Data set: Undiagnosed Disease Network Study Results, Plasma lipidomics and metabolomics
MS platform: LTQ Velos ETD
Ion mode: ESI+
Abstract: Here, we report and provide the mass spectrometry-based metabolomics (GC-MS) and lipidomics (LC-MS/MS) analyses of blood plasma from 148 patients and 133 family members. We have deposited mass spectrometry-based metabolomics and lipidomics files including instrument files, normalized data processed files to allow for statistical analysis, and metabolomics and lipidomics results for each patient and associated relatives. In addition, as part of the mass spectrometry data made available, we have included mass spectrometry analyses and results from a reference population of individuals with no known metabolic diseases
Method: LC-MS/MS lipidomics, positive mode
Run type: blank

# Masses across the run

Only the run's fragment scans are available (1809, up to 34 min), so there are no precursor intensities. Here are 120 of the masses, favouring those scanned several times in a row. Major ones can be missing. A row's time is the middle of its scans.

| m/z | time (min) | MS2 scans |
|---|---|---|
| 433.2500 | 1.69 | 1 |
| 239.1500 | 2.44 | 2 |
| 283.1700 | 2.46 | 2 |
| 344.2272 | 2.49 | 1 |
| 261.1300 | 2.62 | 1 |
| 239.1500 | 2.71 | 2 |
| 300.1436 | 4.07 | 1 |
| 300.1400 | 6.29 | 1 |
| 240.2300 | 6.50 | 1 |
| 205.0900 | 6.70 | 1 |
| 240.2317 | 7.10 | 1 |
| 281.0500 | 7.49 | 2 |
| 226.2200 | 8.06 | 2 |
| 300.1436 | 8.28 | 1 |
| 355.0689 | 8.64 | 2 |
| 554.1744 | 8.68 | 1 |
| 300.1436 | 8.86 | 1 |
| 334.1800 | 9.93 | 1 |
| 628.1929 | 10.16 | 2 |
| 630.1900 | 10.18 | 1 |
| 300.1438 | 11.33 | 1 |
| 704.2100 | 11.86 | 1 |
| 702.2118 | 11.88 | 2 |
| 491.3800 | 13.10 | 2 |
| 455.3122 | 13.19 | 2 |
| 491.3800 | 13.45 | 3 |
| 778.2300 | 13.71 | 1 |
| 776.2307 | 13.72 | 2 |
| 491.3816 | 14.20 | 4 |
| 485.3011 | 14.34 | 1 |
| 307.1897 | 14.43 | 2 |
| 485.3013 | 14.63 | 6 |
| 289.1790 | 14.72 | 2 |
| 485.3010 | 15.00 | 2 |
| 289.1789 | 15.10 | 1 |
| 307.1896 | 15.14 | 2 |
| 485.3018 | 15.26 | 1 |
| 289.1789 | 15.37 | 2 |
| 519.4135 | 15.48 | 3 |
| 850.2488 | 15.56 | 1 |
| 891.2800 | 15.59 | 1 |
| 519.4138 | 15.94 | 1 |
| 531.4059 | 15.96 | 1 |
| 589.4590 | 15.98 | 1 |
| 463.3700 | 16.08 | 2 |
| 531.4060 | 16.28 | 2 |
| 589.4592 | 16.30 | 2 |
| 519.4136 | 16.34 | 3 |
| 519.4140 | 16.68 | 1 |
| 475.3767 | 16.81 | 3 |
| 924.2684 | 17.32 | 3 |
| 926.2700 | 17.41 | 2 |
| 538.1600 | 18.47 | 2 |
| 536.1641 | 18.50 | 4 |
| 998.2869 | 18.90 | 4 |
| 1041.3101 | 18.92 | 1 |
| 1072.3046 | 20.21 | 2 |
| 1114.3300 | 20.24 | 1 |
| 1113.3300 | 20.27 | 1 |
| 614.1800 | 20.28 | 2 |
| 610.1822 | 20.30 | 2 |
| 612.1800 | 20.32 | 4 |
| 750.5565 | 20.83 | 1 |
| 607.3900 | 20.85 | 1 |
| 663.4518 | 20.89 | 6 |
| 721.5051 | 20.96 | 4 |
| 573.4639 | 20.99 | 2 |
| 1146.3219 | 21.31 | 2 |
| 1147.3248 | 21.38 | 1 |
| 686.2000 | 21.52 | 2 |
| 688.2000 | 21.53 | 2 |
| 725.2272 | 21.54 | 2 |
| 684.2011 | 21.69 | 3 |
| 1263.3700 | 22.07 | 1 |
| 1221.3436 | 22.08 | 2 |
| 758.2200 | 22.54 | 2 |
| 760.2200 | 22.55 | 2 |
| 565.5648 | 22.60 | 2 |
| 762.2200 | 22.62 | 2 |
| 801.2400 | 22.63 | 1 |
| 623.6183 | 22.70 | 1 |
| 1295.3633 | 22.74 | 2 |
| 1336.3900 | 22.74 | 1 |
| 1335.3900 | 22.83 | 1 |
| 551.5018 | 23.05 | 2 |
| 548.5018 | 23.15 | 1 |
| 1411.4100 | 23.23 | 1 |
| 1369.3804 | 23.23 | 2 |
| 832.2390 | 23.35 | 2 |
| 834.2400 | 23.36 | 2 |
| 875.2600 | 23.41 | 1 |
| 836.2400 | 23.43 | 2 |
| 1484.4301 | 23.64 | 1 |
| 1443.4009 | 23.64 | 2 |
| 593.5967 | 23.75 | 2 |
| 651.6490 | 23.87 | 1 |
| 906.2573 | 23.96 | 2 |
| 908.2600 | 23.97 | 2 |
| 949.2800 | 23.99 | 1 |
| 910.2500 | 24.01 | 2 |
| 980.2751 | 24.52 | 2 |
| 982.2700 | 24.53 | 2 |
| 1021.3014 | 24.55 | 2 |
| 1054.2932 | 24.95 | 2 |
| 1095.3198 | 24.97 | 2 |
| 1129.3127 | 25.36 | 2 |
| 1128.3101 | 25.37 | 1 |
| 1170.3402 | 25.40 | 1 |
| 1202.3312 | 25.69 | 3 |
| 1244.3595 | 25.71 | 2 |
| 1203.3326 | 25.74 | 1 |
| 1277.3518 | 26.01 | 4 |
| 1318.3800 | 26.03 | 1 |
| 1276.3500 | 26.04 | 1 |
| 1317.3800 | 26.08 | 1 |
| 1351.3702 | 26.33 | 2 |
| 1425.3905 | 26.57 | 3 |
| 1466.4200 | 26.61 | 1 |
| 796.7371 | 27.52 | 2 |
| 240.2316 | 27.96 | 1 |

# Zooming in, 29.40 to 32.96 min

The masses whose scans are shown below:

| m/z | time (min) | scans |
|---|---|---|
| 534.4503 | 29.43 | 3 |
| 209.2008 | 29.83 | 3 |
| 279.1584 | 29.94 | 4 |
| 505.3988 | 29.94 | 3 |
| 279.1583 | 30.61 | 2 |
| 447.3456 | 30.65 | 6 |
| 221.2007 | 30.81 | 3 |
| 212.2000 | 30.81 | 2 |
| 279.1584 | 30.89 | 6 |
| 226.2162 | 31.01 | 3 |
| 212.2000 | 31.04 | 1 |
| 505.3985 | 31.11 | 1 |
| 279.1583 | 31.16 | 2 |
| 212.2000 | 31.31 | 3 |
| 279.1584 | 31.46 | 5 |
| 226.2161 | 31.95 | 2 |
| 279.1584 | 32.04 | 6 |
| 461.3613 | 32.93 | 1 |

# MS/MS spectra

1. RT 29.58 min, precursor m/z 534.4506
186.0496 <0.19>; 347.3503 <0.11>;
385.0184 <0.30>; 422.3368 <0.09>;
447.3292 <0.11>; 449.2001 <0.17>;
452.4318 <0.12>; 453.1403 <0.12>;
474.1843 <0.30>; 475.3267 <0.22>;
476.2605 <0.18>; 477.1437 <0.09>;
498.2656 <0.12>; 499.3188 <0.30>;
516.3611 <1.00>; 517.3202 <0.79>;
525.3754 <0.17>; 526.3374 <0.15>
Ion formula probably C33H60NO4+. This scan alone may not settle the call. Much of the strong signal is not assigned to this ion.

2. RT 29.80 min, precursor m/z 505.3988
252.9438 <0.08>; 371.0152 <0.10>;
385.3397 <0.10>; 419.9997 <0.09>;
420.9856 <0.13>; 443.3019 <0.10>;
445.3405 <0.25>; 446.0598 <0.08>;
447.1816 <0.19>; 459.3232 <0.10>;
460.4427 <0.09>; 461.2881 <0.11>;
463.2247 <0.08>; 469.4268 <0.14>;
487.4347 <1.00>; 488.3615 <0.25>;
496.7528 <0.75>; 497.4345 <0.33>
Ion formula probably C30H53N2O4+. This scan alone may not settle the call. Much of the strong signal is not assigned to this ion.

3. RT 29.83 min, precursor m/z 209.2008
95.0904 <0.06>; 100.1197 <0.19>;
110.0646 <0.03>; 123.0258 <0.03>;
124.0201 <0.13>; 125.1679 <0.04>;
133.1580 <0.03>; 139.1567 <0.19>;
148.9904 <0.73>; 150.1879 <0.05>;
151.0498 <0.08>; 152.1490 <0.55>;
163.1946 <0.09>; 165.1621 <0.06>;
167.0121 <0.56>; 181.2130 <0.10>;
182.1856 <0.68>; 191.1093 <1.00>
The ion is C13H25N2+. This scan alone may not settle the call. Much of the strong signal is not assigned to this ion.

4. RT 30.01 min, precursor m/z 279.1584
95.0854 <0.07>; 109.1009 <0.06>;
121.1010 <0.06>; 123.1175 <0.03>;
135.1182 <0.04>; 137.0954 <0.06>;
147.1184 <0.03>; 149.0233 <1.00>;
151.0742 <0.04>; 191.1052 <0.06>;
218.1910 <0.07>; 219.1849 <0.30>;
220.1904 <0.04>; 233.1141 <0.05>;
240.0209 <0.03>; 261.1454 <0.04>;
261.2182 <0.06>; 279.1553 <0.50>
Likely formula C16H22O4 ([M+H]+, ion C16H23O4+). Estimated probability 0.95.
Peak assignments: 95.0854 C7H11+ (C9H12O4 lost) | 109.1009 C8H13+ (C8H10O4 lost) | 121.1010 C9H13+ (C7H10O4 lost) | 137.0954 C9H13O+ (C7H10O3 lost) | 149.0233 C8H5O3+ (C8H18O lost) | 191.1052 C12H15O2+ (C4H8O2 lost)

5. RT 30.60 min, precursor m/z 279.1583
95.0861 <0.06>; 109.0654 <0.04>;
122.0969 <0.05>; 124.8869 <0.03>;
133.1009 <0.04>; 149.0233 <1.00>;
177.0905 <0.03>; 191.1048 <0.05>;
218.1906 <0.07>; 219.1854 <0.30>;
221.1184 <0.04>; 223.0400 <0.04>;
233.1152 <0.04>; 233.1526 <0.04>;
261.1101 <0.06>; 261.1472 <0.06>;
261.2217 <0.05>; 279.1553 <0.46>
Likely formula C16H22O4 ([M+H]+, ion C16H23O4+). Estimated probability 0.83.
Possible structures for C16H22O4 [M+H]+ (probability): 0.10 Dibutyl phthalate, CCCCOC(=O)c1ccccc1C(=O)OCCCC | 0.03 Octyl hydrogen phthalate, CCCCCCCCOC(=O)c1ccccc1C(=O)O | 0.87 none of these
Peak assignments: 95.0861 C7H11+ (C9H12O4 lost) | 149.0233 C8H5O3+ (C8H18O lost) | 261.1472 C16H21O3+ (H2O lost)

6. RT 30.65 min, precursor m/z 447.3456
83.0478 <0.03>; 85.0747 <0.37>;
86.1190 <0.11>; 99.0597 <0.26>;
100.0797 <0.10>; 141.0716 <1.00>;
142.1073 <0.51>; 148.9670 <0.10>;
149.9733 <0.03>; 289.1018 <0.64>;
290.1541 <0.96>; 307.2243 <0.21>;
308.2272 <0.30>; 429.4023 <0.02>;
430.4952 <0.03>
Ion formula probably C28H47O4+. Much of the strong signal is not assigned to this ion.

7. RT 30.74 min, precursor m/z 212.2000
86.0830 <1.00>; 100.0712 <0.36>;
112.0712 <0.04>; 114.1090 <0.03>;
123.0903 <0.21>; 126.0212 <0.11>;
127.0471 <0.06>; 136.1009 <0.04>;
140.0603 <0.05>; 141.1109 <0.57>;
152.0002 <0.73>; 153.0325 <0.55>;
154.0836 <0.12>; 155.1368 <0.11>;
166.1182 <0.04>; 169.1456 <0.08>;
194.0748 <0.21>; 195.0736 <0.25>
Ion formula probably C13H26NO+. Much of the strong signal is not assigned to this ion.

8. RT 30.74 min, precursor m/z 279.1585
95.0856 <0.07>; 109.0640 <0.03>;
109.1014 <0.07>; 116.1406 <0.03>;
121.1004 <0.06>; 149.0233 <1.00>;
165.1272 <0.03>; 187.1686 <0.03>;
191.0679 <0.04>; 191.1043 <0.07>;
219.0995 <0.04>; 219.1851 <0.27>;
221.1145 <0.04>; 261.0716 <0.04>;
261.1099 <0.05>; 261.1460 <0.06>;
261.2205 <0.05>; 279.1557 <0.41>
Likely formula C16H22O4 ([M+H]+, ion C16H23O4+). Estimated probability 0.96. Class: Benzene and substituted derivatives.
Peak assignments: 95.0856 C7H11+ (C9H12O4 lost) | 109.1014 C8H13+ (C8H10O4 lost) | 121.1004 C9H13+ (C7H10O4 lost) | 149.0233 C8H5O3+ (C8H18O lost) | 279.1557 precursor

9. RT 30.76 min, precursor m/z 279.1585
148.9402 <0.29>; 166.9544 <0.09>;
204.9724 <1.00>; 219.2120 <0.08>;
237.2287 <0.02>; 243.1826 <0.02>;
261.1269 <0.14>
The ion is C16H23O4+. This scan alone may not settle the call. Much of the strong signal is not assigned to this ion.

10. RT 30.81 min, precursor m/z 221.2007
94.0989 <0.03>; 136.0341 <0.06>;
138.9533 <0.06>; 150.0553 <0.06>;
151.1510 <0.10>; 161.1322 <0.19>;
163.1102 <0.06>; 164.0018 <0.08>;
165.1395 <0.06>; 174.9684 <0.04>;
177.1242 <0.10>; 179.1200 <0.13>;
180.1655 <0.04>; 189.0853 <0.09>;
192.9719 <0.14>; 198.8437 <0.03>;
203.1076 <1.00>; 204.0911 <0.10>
By mass alone: 165.1395 C10H17N2+, 161.1322 C12H17+. No confident formula. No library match.

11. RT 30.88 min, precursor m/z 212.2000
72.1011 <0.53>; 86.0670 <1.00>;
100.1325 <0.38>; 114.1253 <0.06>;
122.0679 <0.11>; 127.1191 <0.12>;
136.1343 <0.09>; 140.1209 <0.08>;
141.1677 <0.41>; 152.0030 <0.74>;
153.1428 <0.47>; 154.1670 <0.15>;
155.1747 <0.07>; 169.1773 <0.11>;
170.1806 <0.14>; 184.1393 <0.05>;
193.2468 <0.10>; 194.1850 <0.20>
Ion formula probably C13H26NO+. This scan alone may not settle the call. Much of the strong signal is not assigned to this ion.

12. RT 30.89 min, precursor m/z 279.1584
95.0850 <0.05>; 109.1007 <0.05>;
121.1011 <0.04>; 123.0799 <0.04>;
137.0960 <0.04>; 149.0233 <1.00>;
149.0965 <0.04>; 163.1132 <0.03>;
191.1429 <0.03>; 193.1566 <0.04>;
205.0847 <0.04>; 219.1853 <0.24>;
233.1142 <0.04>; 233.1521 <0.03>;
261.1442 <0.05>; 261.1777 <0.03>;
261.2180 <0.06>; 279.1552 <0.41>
Likely formula C16H22O4 ([M+H]+, ion C16H23O4+). Estimated probability 1.00.
Peak assignments: 95.0850 C7H11+ (C9H12O4 lost) | 109.1007 C8H13+ (C8H10O4 lost) | 137.0960 C9H13O+ (C7H10O3 lost) | 149.0233 C8H5O3+ (C8H18O lost) | 149.0965 C10H13O+ (C6H10O3 lost)

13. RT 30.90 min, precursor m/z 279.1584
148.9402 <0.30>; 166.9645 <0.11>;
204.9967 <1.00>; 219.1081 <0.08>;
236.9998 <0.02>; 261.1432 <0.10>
The ion is C16H23O4+. This scan alone may not settle the call. Much of the strong signal is not assigned to this ion.

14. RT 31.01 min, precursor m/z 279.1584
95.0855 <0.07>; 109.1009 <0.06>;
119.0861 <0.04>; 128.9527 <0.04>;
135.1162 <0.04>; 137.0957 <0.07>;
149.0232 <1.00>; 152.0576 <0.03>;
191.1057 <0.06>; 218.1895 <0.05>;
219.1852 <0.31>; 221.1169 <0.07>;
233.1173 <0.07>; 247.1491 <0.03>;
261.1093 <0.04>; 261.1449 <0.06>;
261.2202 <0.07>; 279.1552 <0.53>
Likely formula C16H22O4 ([M+H]+, ion C16H23O4+). Estimated probability 0.90.
Peak assignments: 95.0855 C7H11+ (C9H12O4 lost) | 109.1009 C8H13+ (C8H10O4 lost) | 135.1162 C10H15+ (C6H8O4 lost) | 137.0957 C9H13O+ (C7H10O3 lost) | 149.0232 C8H5O3+ (C8H18O lost) | 191.1057 C12H15O2+ (C4H8O2 lost) | 221.1169 C13H17O3+ (C3H6O lost) | 233.1173 C14H17O3+ (C2H6O lost)

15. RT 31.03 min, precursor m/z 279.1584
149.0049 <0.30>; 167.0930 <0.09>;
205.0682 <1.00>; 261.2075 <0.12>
The ion is C16H23O4+. This scan alone may not settle the call. Much of the strong signal is not assigned to this ion.

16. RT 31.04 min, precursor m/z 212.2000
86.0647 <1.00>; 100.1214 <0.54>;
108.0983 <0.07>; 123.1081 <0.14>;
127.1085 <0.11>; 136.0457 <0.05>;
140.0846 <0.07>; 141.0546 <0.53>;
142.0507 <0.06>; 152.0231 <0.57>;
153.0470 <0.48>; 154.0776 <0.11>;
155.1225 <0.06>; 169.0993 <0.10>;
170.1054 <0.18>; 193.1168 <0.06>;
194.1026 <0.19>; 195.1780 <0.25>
Ion formula probably C13H26NO+. Much of the strong signal is not assigned to this ion.

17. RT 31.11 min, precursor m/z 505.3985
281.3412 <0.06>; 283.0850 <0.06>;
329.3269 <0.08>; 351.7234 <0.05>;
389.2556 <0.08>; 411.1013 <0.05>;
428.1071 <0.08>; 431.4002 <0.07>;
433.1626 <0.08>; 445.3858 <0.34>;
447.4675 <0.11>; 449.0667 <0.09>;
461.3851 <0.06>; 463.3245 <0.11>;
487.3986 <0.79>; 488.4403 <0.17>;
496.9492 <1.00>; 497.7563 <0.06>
Ion formula probably C30H53N2O4+. This scan alone may not settle the call. Much of the strong signal is not assigned to this ion.

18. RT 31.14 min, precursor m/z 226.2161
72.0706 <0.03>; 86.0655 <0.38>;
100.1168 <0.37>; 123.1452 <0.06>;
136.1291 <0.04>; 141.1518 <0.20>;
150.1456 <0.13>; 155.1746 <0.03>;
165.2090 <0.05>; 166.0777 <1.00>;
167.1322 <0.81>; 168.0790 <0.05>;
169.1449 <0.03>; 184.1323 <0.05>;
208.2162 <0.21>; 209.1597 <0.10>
Ion formula probably C14H28NO+. Much of the strong signal is not assigned to this ion.

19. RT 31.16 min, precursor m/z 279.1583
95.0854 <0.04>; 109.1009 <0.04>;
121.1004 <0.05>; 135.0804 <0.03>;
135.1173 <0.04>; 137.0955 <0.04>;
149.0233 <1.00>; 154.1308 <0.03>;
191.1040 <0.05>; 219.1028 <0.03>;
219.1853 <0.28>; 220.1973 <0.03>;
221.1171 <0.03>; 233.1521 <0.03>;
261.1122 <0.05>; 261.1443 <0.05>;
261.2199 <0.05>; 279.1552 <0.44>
Likely formula C16H22O4 ([M+H]+, ion C16H23O4+). Estimated probability 0.96.
Peak assignments: 95.0854 C7H11+ (C9H12O4 lost) | 109.1009 C8H13+ (C8H10O4 lost) | 121.1004 C9H13+ (C7H10O4 lost) | 149.0233 C8H5O3+ (C8H18O lost)

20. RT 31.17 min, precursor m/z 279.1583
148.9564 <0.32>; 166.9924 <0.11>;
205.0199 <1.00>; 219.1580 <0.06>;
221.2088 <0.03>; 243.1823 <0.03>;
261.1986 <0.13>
The ion is C16H23O4+. This scan alone may not settle the call. Much of the strong signal is not assigned to this ion.

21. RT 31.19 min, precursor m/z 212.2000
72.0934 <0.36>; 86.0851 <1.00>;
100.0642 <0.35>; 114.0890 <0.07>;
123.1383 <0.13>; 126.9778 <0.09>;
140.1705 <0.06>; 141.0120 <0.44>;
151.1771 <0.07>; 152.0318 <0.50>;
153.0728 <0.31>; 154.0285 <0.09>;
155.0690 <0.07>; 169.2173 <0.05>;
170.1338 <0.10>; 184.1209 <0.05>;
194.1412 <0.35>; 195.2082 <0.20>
Ion formula probably C13H26NO+. Much of the strong signal is not assigned to this ion.

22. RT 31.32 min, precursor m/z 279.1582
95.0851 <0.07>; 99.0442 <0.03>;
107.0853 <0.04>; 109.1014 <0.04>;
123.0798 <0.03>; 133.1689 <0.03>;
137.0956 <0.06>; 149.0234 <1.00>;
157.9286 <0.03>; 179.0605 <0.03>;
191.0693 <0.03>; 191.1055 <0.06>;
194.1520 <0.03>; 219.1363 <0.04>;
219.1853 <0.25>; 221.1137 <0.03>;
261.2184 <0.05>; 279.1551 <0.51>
Likely formula C16H22O4 ([M+H]+, ion C16H23O4+). Estimated probability 0.95. Class: Benzene and substituted derivatives.
Peak assignments: 95.0851 C7H11+ (C9H12O4 lost) | 137.0956 C9H13O+ (C7H10O3 lost) | 149.0234 C8H5O3+ (C8H18O lost) | 191.1055 C12H15O2+ (C4H8O2 lost)

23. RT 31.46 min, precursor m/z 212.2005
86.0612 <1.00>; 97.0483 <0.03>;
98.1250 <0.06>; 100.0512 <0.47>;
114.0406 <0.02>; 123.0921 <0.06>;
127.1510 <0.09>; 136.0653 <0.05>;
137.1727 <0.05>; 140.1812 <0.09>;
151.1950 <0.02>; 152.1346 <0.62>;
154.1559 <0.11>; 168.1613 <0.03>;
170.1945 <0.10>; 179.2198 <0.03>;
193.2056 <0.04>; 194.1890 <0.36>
The ion is C13H26NO+. Estimated probability 0.92.
Peak assignments: 86.0612 C4H8NO+ (C9H18 lost) | 194.1890 C13H24N+ (H2O lost)

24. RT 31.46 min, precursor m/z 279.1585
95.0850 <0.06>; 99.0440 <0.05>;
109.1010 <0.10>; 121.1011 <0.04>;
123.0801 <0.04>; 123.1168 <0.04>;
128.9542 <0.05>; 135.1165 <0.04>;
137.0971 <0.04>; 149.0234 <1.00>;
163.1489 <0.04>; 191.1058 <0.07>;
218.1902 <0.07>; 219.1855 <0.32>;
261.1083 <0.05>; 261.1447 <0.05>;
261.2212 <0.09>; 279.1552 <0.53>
Likely formula C16H22O4 ([M+H]+, ion C16H23O4+). Estimated probability 0.95.
Peak assignments: 95.0850 C7H11+ (C9H12O4 lost) | 99.0440 C5H7O2+ (C11H16O2 lost) | 109.1010 C8H13+ (C8H10O4 lost) | 121.1011 C9H13+ (C7H10O4 lost) | 123.0801 C8H11O+ (C8H12O3 lost) | 123.1168 C9H15+ (C7H8O4 lost) | 135.1165 C10H15+ (C6H8O4 lost) | 137.0971 C9H13O+ (C7H10O3 lost) | 149.0234 C8H5O3+ (C8H18O lost) | 163.1489 C12H19+ (C4H4O4 lost) | 191.1058 C12H15O2+ (C4H8O2 lost)

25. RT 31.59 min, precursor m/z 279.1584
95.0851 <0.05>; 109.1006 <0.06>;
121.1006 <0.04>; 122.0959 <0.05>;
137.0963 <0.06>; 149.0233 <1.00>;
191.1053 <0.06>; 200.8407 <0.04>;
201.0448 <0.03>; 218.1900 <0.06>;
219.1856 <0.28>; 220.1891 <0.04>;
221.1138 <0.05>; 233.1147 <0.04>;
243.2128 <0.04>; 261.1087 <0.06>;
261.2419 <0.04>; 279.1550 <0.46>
Likely formula C16H22O4 ([M+H]+, ion C16H23O4+). Estimated probability 0.96.
Peak assignments: 95.0851 C7H11+ (C9H12O4 lost) | 109.1006 C8H13+ (C8H10O4 lost) | 121.1006 C9H13+ (C7H10O4 lost) | 137.0963 C9H13O+ (C7H10O3 lost) | 149.0233 C8H5O3+ (C8H18O lost) | 191.1053 C12H15O2+ (C4H8O2 lost)

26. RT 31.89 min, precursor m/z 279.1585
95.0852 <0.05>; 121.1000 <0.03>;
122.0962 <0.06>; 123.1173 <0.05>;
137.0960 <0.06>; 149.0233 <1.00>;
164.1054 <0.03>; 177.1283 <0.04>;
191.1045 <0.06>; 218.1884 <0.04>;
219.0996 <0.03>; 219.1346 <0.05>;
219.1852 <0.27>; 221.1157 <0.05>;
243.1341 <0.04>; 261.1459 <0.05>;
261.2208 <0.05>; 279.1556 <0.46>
Likely formula C16H22O4 ([M+H]+, ion C16H23O4+). Estimated probability 0.95.
Peak assignments: 95.0852 C7H11+ (C9H12O4 lost) | 123.1173 C9H15+ (C7H8O4 lost) | 137.0960 C9H13O+ (C7H10O3 lost) | 149.0233 C8H5O3+ (C8H18O lost) | 177.1283 C12H17O+ (C4H6O3 lost) | 221.1157 C13H17O3+ (C3H6O lost)

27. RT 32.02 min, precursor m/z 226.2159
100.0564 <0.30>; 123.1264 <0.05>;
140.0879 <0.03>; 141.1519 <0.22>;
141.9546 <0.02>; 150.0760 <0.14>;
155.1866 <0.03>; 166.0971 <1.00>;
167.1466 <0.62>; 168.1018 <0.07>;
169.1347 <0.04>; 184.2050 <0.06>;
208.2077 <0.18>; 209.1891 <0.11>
Ion formula probably C14H28NO+. Much of the strong signal is not assigned to this ion.

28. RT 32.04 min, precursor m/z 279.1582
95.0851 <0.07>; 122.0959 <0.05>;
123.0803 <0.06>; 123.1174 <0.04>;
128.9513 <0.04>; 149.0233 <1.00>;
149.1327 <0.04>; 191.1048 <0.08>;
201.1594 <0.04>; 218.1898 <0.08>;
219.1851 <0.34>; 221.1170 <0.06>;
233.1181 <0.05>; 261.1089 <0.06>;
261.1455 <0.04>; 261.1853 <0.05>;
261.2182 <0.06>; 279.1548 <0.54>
Likely formula C16H22O4 ([M+H]+, ion C16H23O4+). Estimated probability 0.96.
Peak assignments: 95.0851 C7H11+ (C9H12O4 lost) | 123.0803 C8H11O+ (C8H12O3 lost) | 149.0233 C8H5O3+ (C8H18O lost) | 149.1327 C11H17+ (C5H6O4 lost) | 221.1170 C13H17O3+ (C3H6O lost) | 233.1181 C14H17O3+ (C2H6O lost)

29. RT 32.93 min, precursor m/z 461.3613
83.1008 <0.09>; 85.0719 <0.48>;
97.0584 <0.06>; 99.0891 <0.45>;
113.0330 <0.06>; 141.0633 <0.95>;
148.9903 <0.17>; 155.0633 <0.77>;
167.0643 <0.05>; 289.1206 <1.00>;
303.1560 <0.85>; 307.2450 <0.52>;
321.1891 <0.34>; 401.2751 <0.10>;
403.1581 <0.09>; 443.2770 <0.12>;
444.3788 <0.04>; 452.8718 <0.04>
Ion formula probably C29H49O4+. Another ion of the same compound would help confirm this. Much of the strong signal is not assigned to this ion.

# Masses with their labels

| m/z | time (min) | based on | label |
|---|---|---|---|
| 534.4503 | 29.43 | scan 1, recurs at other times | tentatively C33H60NO4+ (the spectrum may be mixed) (perhaps background, or a peak's tail) |
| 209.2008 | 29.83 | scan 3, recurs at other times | probably C13H25N2+ (the spectrum may be mixed) (perhaps background, or a peak's tail) |
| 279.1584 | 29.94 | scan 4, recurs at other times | probably C16H22O4 [M+H]+ (perhaps background, or a peak's tail) |
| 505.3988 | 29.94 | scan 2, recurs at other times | tentatively C30H53N2O4+ (the spectrum may be mixed) (perhaps background, or a peak's tail) |
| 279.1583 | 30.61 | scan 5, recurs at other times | probably C16H22O4 [M+H]+ (perhaps background, or a peak's tail) |
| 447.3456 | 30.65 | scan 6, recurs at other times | tentatively C28H47O4+ (the spectrum may be mixed) (perhaps background, or a peak's tail) |
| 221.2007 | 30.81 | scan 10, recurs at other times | unlabelled (perhaps background, or a peak's tail) |
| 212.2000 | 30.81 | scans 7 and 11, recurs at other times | tentatively C13H26NO+ (the spectrum may be mixed) (perhaps background, or a peak's tail) |
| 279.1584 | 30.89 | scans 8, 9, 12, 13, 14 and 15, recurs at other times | probably C16H22O4 [M+H]+ (perhaps background, or a peak's tail) |
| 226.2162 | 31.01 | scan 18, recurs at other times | tentatively C14H28NO+ (the spectrum may be mixed) (perhaps background, or a peak's tail) |
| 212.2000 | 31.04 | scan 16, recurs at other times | tentatively C13H26NO+ (the spectrum may be mixed) (perhaps background, or a peak's tail) |
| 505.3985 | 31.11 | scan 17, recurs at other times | tentatively C30H53N2O4+ (the spectrum may be mixed) (perhaps background, or a peak's tail) |
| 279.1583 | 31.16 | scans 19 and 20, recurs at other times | probably C16H22O4 [M+H]+ (perhaps background, or a peak's tail) |
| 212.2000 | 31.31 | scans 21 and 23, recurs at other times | tentatively C13H26NO+ (the spectrum may be mixed) (perhaps background, or a peak's tail) |
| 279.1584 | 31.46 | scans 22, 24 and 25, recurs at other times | probably C16H22O4 [M+H]+ (perhaps background, or a peak's tail) |
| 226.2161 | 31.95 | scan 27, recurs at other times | tentatively C14H28NO+ (the spectrum may be mixed) (perhaps background, or a peak's tail) |
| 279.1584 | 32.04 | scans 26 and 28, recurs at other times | probably C16H22O4 [M+H]+ (perhaps background, or a peak's tail) |
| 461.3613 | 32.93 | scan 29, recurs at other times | tentatively C29H49O4+ (the spectrum may be mixed) (perhaps background, or a peak's tail) |